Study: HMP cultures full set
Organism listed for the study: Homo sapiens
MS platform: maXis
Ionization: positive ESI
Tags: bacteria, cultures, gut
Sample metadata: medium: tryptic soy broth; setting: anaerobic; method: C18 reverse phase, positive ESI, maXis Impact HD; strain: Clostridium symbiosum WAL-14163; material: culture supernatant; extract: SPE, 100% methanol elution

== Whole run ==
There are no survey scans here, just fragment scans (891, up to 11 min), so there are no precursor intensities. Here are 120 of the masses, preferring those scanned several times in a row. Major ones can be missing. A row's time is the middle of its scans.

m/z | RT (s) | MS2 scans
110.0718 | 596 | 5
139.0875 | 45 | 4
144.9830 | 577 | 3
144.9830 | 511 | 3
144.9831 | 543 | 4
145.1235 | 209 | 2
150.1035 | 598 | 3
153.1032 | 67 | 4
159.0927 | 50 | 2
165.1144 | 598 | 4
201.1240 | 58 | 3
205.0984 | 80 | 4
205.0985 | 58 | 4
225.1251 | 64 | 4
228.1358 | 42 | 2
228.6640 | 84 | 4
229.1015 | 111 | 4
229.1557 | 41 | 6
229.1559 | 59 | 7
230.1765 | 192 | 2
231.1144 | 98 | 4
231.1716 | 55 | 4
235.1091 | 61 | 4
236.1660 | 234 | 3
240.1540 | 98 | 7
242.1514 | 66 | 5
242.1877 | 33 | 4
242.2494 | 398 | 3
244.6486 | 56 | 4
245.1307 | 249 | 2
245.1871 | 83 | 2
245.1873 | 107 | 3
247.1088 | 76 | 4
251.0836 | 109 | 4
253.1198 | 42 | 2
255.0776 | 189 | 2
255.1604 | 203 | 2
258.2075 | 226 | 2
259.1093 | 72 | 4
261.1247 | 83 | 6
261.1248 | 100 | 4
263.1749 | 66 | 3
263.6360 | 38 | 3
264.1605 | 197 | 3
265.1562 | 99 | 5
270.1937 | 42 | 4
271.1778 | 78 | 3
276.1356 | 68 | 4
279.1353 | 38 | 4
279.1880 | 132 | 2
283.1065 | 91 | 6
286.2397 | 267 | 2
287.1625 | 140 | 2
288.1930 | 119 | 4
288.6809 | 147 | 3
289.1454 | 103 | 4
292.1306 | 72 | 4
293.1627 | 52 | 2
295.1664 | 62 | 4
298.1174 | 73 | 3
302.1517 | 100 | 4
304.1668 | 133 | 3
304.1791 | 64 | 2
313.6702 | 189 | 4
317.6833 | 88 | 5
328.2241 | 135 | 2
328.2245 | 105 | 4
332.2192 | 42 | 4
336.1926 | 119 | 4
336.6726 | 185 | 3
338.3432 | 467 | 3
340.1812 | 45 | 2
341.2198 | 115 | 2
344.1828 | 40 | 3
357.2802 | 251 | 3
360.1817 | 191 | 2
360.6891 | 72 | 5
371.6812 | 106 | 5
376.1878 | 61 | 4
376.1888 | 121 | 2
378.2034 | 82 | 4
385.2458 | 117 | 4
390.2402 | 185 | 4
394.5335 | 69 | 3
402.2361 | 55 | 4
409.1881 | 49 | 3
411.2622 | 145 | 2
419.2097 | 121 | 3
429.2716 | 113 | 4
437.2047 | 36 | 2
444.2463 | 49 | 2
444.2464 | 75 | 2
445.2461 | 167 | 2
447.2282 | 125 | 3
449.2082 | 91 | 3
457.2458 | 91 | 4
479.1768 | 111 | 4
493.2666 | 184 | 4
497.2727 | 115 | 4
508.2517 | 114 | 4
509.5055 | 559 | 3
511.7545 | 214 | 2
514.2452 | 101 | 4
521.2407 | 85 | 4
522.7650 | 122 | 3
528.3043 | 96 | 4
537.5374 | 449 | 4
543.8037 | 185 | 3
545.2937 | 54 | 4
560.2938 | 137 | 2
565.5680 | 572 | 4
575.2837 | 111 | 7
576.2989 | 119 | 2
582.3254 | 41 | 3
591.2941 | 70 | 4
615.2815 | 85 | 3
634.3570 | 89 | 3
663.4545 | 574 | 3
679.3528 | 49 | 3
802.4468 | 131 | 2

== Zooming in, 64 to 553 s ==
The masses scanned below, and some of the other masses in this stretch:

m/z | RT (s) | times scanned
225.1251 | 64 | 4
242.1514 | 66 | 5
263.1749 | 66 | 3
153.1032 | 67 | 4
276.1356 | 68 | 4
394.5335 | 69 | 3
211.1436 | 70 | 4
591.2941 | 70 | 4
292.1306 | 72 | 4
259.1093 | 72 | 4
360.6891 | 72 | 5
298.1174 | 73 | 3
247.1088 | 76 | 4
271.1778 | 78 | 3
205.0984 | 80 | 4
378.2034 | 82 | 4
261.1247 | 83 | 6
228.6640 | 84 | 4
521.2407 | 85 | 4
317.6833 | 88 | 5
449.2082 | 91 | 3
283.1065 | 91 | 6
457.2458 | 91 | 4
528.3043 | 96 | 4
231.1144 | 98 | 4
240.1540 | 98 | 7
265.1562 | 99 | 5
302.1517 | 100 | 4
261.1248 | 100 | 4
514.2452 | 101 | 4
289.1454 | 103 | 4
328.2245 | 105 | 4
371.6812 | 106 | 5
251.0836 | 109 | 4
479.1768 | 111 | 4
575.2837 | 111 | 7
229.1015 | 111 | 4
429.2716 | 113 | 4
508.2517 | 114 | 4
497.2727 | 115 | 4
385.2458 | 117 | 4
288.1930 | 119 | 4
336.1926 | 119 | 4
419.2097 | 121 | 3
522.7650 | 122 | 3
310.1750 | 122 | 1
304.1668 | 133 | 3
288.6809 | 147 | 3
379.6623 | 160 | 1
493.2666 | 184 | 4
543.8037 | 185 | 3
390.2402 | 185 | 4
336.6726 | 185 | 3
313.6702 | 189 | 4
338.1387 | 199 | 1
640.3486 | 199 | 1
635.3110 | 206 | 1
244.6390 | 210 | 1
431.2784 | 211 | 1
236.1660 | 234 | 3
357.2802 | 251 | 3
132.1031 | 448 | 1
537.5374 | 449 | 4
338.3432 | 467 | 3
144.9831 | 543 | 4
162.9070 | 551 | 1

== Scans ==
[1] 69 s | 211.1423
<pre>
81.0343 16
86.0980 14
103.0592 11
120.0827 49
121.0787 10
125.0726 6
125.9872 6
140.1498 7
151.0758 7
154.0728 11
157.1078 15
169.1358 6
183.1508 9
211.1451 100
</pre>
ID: No confident match or formula.

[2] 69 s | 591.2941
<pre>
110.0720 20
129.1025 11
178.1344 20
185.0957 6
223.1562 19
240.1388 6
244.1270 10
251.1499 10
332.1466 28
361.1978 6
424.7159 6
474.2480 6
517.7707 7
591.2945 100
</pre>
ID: Not annotated.

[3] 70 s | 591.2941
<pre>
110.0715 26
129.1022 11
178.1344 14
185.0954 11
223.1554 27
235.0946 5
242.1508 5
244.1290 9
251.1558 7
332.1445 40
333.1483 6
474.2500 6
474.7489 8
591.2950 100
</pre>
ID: Low-mass fragments fit 110.0715 C5H8N3+. Commonly read as 110.0715 (histidine immonium), though other structures fit.

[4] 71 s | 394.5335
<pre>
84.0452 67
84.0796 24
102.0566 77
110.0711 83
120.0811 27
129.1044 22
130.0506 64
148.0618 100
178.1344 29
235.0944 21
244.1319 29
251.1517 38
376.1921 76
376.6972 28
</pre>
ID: Low-mass fragments fit 130.0506 C5H8NO3+, 120.0811 C8H10N+, 110.0711 C5H8N3+, 84.0452 C4H6NO+. Commonly read as 120.0811 (phenylalanine immonium), 110.0711 (histidine immonium), 84.0452 (glutamate or glutamine fragment), though other structures fit.

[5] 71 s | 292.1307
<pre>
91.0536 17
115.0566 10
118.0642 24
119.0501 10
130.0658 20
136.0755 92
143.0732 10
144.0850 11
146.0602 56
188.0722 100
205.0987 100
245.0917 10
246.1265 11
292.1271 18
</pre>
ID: [M+H]+ of C14H17N3O4; probably NC(CO)C(=O)NC(Cc1c[nH]c2ccccc12)C(=O)O or a near isomer. (p = 0.72). Class: Carboxylic acids and derivatives.
Peaks:
- 119.0501 C8H7O+
- 130.0658 C9H8N+
- 136.0755 C8H10NO+
- 143.0732 C10H9N+•
- 146.0602 C9H8NO+
- 188.0722 C11H10NO2+
- 205.0987 C11H13N2O2+ (C3H5NO2 lost)
- 246.1265 C13H16N3O2+ (CH2O2 lost)

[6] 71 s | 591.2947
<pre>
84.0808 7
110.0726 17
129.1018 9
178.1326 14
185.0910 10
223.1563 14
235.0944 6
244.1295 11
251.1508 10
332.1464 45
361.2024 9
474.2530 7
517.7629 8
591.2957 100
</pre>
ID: Low-mass fragments fit 84.0808 C5H10N+.

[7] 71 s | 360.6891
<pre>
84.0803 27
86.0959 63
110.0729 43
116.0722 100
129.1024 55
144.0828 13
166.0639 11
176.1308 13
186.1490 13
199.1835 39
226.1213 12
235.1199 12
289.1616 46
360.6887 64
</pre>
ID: Low-mass fragments fit 116.0722 C5H10NO2+, 84.0803 C5H10N+. Commonly read as 84.0803 (lysine or pipecolate immonium), though other structures fit.

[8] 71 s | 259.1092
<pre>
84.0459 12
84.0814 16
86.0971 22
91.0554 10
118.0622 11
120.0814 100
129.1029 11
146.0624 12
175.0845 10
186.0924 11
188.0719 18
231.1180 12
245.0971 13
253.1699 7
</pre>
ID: Likely formula C14H14N2O3 ([M+H]+, ion C14H15N2O3+). A better scan would help confirm this. (p = 0.77).
Peaks:
- 84.0814 C5H10N+
- 91.0554 C7H7+
- 120.0814 C8H10N+
- 186.0924 C12H12NO+ (C2H3NO2 lost)
- 188.0719 C11H10NO2+ (C3H5NO lost)

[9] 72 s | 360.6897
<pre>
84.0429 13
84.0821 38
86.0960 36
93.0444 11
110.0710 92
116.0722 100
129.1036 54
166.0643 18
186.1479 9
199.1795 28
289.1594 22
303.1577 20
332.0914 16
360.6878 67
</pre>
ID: Low-mass fragments fit 129.1036 C6H13N2O+, 116.0722 C5H10NO2+, 110.0710 C5H8N3+, 93.0444 C5H5N2+, 86.0960 C5H12N+, 84.0821 C5H10N+. Commonly read as 110.0710 (histidine immonium), 86.0960 (leucine or isoleucine immonium), 84.0821 (lysine or pipecolate immonium), though other structures fit.

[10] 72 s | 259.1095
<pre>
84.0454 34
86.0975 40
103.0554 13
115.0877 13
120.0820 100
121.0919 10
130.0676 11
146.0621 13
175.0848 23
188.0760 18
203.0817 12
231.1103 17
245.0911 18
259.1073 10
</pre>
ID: The ion is C14H15N2O3+. A better scan would help confirm this.

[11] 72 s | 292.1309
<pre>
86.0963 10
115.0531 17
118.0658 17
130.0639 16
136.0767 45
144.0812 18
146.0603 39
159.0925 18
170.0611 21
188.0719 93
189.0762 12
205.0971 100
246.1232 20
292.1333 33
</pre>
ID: [M+H]+ of C14H17N3O4; probably NC(CO)C(=O)NC(Cc1c[nH]c2ccccc12)C(=O)O or a near isomer. (p = 0.73). Class: Carboxylic acids and derivatives.
Peaks:
- 86.0963 C5H12N+
- 118.0658 C8H8N+
- 136.0767 C8H10NO+
- 144.0812 C10H10N+
- 146.0603 C9H8NO+
- 159.0925 C10H11N2+
- 170.0611 C11H8NO+
- 188.0719 C11H10NO2+
- 205.0971 C11H13N2O2+ (C3H5NO2 lost)
- 292.1333 C14H18N3O4+ (precursor)

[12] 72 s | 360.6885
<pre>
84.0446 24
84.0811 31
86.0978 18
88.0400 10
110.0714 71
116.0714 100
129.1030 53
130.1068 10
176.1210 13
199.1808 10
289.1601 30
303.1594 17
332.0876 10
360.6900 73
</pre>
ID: Low-mass fragments fit 116.0714 C5H10NO2+, 110.0714 C5H8N3+, 88.0400 C3H6NO2+, 86.0978 C5H12N+, 84.0811 C5H10N+, 84.0446 C4H6NO+. Commonly read as 110.0714 (histidine immonium), 86.0978 (leucine or isoleucine immonium), 84.0811 (lysine or pipecolate immonium), though other structures fit.

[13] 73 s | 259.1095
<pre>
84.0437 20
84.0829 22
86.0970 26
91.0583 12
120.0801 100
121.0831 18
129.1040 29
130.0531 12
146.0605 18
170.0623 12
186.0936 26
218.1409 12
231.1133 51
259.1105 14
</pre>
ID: The ion is C14H15N2O3+. A better scan would help confirm this.

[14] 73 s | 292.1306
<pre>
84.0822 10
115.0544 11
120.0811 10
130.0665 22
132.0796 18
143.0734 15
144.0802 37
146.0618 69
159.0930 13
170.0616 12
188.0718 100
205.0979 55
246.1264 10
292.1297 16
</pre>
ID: [M+H]+ of C14H17N3O4; probably NC(CO)C(=O)NC(Cc1c[nH]c2ccccc12)C(=O)O or a near isomer. (p = 0.72). Class: Carboxylic acids and derivatives.
Peaks:
- 84.0822 C5H10N+
- 115.0544 C9H7+
- 120.0811 C8H10N+
- 130.0665 C9H8N+
- 143.0734 C10H9N+•
- 146.0618 C9H8NO+
- 159.0930 C10H11N2+
- 170.0616 C11H8NO+
- 188.0718 C11H10NO2+
- 205.0979 C11H13N2O2+ (C3H5NO2 lost)
- 246.1264 C13H16N3O2+ (CH2O2 lost)
- 292.1297 C14H18N3O4+ (precursor)

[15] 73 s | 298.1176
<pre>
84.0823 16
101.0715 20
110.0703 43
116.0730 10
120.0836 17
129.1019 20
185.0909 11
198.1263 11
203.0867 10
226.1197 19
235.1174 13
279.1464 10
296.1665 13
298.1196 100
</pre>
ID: The ion is C14H17N3NaO3+. This ion alone may not settle the call.

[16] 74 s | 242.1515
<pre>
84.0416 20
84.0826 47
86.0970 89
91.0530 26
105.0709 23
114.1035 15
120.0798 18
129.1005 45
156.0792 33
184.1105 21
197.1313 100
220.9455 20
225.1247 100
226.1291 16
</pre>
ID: The ion is C11H20N3O3+. A better scan would help confirm this.

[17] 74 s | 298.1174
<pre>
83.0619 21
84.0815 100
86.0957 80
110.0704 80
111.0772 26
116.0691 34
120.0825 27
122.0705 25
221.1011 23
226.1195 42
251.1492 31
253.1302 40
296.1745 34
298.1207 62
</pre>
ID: Low-mass fragments fit 84.0815 C5H10N+. Commonly read as 84.0815 (lysine or pipecolate immonium), though other structures fit.

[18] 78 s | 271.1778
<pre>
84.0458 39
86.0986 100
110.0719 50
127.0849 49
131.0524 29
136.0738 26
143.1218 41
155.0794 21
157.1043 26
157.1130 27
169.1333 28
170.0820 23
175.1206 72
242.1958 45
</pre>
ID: Low-mass fragments fit 84.0458 C4H6NO+. Commonly read as 84.0458 (glutamate or glutamine fragment), though other structures fit.

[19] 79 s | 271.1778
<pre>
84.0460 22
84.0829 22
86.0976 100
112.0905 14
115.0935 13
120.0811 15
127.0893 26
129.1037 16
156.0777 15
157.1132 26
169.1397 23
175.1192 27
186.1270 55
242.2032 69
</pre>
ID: Low-mass fragments fit 129.1037 C6H13N2O+, 120.0811 C8H10N+, 86.0976 C5H12N+. Commonly read as 86.0976 (leucine or isoleucine immonium), though other structures fit.

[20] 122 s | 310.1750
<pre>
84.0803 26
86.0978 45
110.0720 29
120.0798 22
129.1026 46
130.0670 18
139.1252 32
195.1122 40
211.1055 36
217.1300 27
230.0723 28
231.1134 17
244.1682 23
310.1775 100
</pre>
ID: Tentative composition C13H25N3NaO4+. (p = 0.59).
Peaks:
- 84.0803 C5H10N+
- 86.0978 C5H12N+
- 110.0720 C5H8N3+
- 120.0798 C6H11NNa+
- 129.1026 C6H13N2O+
- 195.1122 C8H16N2NaO2+
- 211.1055 C8H16N2NaO3+ (C5H9NO lost)
- 310.1775 C13H25N3NaO4+ (precursor)

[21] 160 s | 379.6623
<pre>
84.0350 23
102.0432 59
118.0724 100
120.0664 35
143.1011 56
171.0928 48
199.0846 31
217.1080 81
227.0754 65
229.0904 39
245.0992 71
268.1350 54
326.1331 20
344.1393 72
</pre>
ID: Low-mass fragments fit 171.0928 C11H11N2+, 120.0664 C4H10NO3+.

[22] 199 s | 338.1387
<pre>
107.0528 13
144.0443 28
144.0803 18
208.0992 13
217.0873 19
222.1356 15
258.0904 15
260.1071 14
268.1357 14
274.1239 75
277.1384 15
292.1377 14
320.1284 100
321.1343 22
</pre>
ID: The ion is C20H20NO4+. A better scan would help confirm this. (p = 0.92).
Peaks:
- 144.0443 C9H6NO+
- 208.0992 C11H14NO3+
- 217.0873 C13H13O3+
- 258.0904 C15H14O4+•
- 260.1071 C18H14NO+ (C2H6O3 lost)
- 268.1357 C17H18NO2+ (C3H2O2 lost)
- 274.1239 C19H16NO+ (CH2O2 + H2O lost)
- 320.1284 C20H18NO3+ (H2O lost)

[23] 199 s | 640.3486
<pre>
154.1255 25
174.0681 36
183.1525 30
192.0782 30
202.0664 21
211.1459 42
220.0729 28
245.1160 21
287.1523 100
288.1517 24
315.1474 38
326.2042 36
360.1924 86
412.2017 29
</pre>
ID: Likely formula C32H45N7O7 ([M+H]+, ion C32H46N7O7+). A better scan would help confirm this. (p = 0.73).
Peaks:
- 192.0782 C9H10N3O2+
- 202.0664 C15H8N+
- 211.1459 C11H19N2O2+
- 220.0729 C10H10N3O3+
- 287.1523 C15H19N4O2+
- 326.2042 C11H28N5O6+

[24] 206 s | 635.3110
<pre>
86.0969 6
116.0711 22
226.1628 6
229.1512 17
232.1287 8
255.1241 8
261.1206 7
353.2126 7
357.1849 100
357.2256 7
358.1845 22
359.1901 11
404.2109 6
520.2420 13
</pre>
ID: Low-mass fragments fit 116.0711 C5H10NO2+, 86.0969 C5H12N+.

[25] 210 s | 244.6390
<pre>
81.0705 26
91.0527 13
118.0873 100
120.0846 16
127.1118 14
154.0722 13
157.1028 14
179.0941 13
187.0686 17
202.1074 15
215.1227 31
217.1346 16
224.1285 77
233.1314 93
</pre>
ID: Not annotated.

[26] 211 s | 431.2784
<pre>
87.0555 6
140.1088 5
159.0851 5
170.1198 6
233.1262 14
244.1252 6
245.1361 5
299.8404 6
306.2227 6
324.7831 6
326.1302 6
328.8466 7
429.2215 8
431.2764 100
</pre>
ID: Tentative composition C24H40NaO5+. This ion alone may not settle the call.

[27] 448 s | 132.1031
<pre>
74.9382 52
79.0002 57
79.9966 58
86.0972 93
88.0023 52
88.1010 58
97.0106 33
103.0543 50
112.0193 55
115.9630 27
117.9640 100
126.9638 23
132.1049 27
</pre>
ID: The ion is C6H14NO2+. A better scan would help confirm this. Some main peaks are unassigned, so the spectrum may be mixed.

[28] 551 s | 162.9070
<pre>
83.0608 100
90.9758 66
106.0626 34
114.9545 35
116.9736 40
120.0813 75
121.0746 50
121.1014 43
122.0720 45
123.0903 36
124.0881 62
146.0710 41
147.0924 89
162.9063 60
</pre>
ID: No annotation.

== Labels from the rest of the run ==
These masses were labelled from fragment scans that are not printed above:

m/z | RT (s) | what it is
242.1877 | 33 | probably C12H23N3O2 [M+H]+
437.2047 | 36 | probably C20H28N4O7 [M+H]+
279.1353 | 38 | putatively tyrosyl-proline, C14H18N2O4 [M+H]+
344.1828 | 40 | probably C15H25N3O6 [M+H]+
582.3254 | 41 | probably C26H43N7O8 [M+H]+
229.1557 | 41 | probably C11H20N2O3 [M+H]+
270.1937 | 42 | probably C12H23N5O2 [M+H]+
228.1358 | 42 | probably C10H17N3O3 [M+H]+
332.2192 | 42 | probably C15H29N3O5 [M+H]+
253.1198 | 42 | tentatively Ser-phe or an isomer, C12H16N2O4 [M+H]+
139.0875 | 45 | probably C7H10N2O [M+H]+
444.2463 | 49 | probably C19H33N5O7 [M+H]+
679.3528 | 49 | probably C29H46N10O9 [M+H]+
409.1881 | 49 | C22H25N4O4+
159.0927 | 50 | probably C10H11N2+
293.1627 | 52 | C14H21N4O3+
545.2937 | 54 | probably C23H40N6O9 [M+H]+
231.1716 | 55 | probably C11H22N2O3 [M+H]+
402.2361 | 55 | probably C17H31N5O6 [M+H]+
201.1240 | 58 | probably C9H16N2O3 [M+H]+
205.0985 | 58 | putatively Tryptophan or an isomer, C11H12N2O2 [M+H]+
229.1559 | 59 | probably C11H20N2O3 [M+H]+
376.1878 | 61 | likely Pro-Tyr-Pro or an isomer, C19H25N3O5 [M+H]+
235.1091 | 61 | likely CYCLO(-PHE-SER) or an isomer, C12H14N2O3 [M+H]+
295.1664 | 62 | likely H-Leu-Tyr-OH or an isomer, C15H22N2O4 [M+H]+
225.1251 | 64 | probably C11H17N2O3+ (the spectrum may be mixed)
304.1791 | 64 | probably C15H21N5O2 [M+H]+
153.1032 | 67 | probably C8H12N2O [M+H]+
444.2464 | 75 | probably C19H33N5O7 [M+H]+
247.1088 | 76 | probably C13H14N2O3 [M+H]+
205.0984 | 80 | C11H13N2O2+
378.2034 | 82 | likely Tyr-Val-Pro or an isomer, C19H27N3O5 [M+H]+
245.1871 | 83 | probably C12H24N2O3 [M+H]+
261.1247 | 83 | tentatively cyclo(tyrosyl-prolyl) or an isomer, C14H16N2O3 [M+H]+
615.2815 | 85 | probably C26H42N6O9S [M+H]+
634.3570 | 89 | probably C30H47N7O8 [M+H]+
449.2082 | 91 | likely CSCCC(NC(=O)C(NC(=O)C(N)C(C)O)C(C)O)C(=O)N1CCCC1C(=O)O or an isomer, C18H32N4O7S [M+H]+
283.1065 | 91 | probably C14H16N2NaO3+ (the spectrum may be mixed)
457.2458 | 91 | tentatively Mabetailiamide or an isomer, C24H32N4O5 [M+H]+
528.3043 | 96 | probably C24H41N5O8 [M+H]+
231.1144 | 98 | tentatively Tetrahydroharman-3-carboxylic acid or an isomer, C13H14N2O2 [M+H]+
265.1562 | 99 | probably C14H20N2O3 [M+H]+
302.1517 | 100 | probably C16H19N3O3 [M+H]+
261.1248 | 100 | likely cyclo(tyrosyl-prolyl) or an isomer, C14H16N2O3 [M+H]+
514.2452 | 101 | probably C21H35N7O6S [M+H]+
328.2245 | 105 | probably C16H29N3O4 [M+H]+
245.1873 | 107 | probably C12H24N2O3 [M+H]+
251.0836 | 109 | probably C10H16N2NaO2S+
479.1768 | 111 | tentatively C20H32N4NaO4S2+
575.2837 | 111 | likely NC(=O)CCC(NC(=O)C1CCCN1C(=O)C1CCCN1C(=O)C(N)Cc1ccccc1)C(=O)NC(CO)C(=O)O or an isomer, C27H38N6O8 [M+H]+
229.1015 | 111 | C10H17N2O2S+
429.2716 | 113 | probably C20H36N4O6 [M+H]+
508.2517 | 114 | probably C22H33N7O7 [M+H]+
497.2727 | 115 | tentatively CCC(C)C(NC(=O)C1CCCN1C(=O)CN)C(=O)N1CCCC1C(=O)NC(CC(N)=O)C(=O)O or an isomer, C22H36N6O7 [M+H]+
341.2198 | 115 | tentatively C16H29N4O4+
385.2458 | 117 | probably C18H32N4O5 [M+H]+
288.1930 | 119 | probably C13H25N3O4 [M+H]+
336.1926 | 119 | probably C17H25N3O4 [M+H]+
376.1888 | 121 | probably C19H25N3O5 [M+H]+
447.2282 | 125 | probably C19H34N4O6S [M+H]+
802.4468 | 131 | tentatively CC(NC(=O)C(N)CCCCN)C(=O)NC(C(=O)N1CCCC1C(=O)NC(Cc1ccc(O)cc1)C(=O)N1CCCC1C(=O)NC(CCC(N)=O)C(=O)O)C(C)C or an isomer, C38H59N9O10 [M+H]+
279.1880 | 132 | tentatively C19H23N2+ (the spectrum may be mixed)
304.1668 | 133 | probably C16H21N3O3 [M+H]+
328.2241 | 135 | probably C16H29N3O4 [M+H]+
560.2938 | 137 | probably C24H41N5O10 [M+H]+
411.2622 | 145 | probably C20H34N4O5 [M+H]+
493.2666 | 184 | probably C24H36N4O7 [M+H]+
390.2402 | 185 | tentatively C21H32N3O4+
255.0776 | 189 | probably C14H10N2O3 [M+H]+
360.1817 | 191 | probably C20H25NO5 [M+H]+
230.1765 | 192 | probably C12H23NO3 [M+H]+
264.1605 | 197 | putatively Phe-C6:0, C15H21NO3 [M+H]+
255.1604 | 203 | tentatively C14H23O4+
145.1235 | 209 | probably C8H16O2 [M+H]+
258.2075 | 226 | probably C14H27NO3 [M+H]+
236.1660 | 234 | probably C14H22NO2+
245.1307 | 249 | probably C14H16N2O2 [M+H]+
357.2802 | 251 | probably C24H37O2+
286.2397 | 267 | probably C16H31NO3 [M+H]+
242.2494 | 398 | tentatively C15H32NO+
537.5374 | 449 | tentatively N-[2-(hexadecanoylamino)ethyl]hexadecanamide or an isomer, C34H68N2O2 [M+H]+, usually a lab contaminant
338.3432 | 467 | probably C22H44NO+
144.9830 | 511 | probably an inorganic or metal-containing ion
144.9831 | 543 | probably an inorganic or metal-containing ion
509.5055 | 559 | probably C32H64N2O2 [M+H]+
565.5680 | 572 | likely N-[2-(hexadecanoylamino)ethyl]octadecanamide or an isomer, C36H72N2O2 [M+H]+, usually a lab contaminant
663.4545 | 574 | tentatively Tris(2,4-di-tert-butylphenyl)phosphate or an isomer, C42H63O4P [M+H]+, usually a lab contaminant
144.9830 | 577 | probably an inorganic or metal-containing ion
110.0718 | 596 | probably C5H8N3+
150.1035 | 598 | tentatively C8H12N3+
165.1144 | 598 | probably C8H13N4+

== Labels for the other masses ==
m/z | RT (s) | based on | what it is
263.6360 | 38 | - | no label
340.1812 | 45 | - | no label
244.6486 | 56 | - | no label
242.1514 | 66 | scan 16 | probably C11H20N3O3+
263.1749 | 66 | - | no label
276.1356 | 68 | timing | probably [M+NH4]+ of the molecule that gives 259.1093 (C14H14N2O3)
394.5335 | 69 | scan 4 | no label
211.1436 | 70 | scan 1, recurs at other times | no label (perhaps background, or a peak's tail)
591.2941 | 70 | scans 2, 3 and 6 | no label
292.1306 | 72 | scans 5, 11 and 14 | likely NC(CO)C(=O)NC(Cc1c[nH]c2ccccc12)C(=O)O or an isomer, C14H17N3O4 [M+H]+
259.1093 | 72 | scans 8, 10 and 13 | probably C14H14N2O3 [M+H]+
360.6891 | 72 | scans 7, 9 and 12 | no label
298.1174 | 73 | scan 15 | probably C14H17N3NaO3+
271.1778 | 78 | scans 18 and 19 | no label
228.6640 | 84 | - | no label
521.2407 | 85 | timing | probably [2M+H]+ of the molecule that gives 261.1247 (tentatively cyclo(tyrosyl-prolyl) or an isomer)
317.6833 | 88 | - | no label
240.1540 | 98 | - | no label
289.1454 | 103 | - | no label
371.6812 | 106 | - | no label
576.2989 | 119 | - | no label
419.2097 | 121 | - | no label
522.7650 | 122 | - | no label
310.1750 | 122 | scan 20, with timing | probably [M+Na]+ of the molecule that gives 288.1930 (C13H25N3O4)
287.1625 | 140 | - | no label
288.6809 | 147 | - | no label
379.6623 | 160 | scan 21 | no label
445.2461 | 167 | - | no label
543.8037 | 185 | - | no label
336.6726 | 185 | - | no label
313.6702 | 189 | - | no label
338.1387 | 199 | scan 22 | probably C20H20NO4+
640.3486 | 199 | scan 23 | probably C32H45N7O7 [M+H]+
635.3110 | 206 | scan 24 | no label
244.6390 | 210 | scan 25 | no label
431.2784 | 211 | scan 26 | tentatively C24H40NaO5+
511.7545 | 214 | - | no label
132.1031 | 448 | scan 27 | probably C6H14NO2+ (the spectrum may be mixed)
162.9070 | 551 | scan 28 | no label

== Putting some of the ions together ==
- At 72 s, 2 masses probably come from one molecule, C14H14N2O3: 259.1093 [M+H]+ and 276.1356 [M+NH4]+.
- At 83 s, 2 masses probably come from one molecule, tentatively cyclo(tyrosyl-prolyl) or an isomer (C14H16N2O3): 261.1247 [M+H]+ and 521.2407 [2M+H]+.
- At 119 s, 2 masses probably come from one molecule, C13H25N3O4: 288.1930 [M+H]+ and 310.1750 [M+Na]+.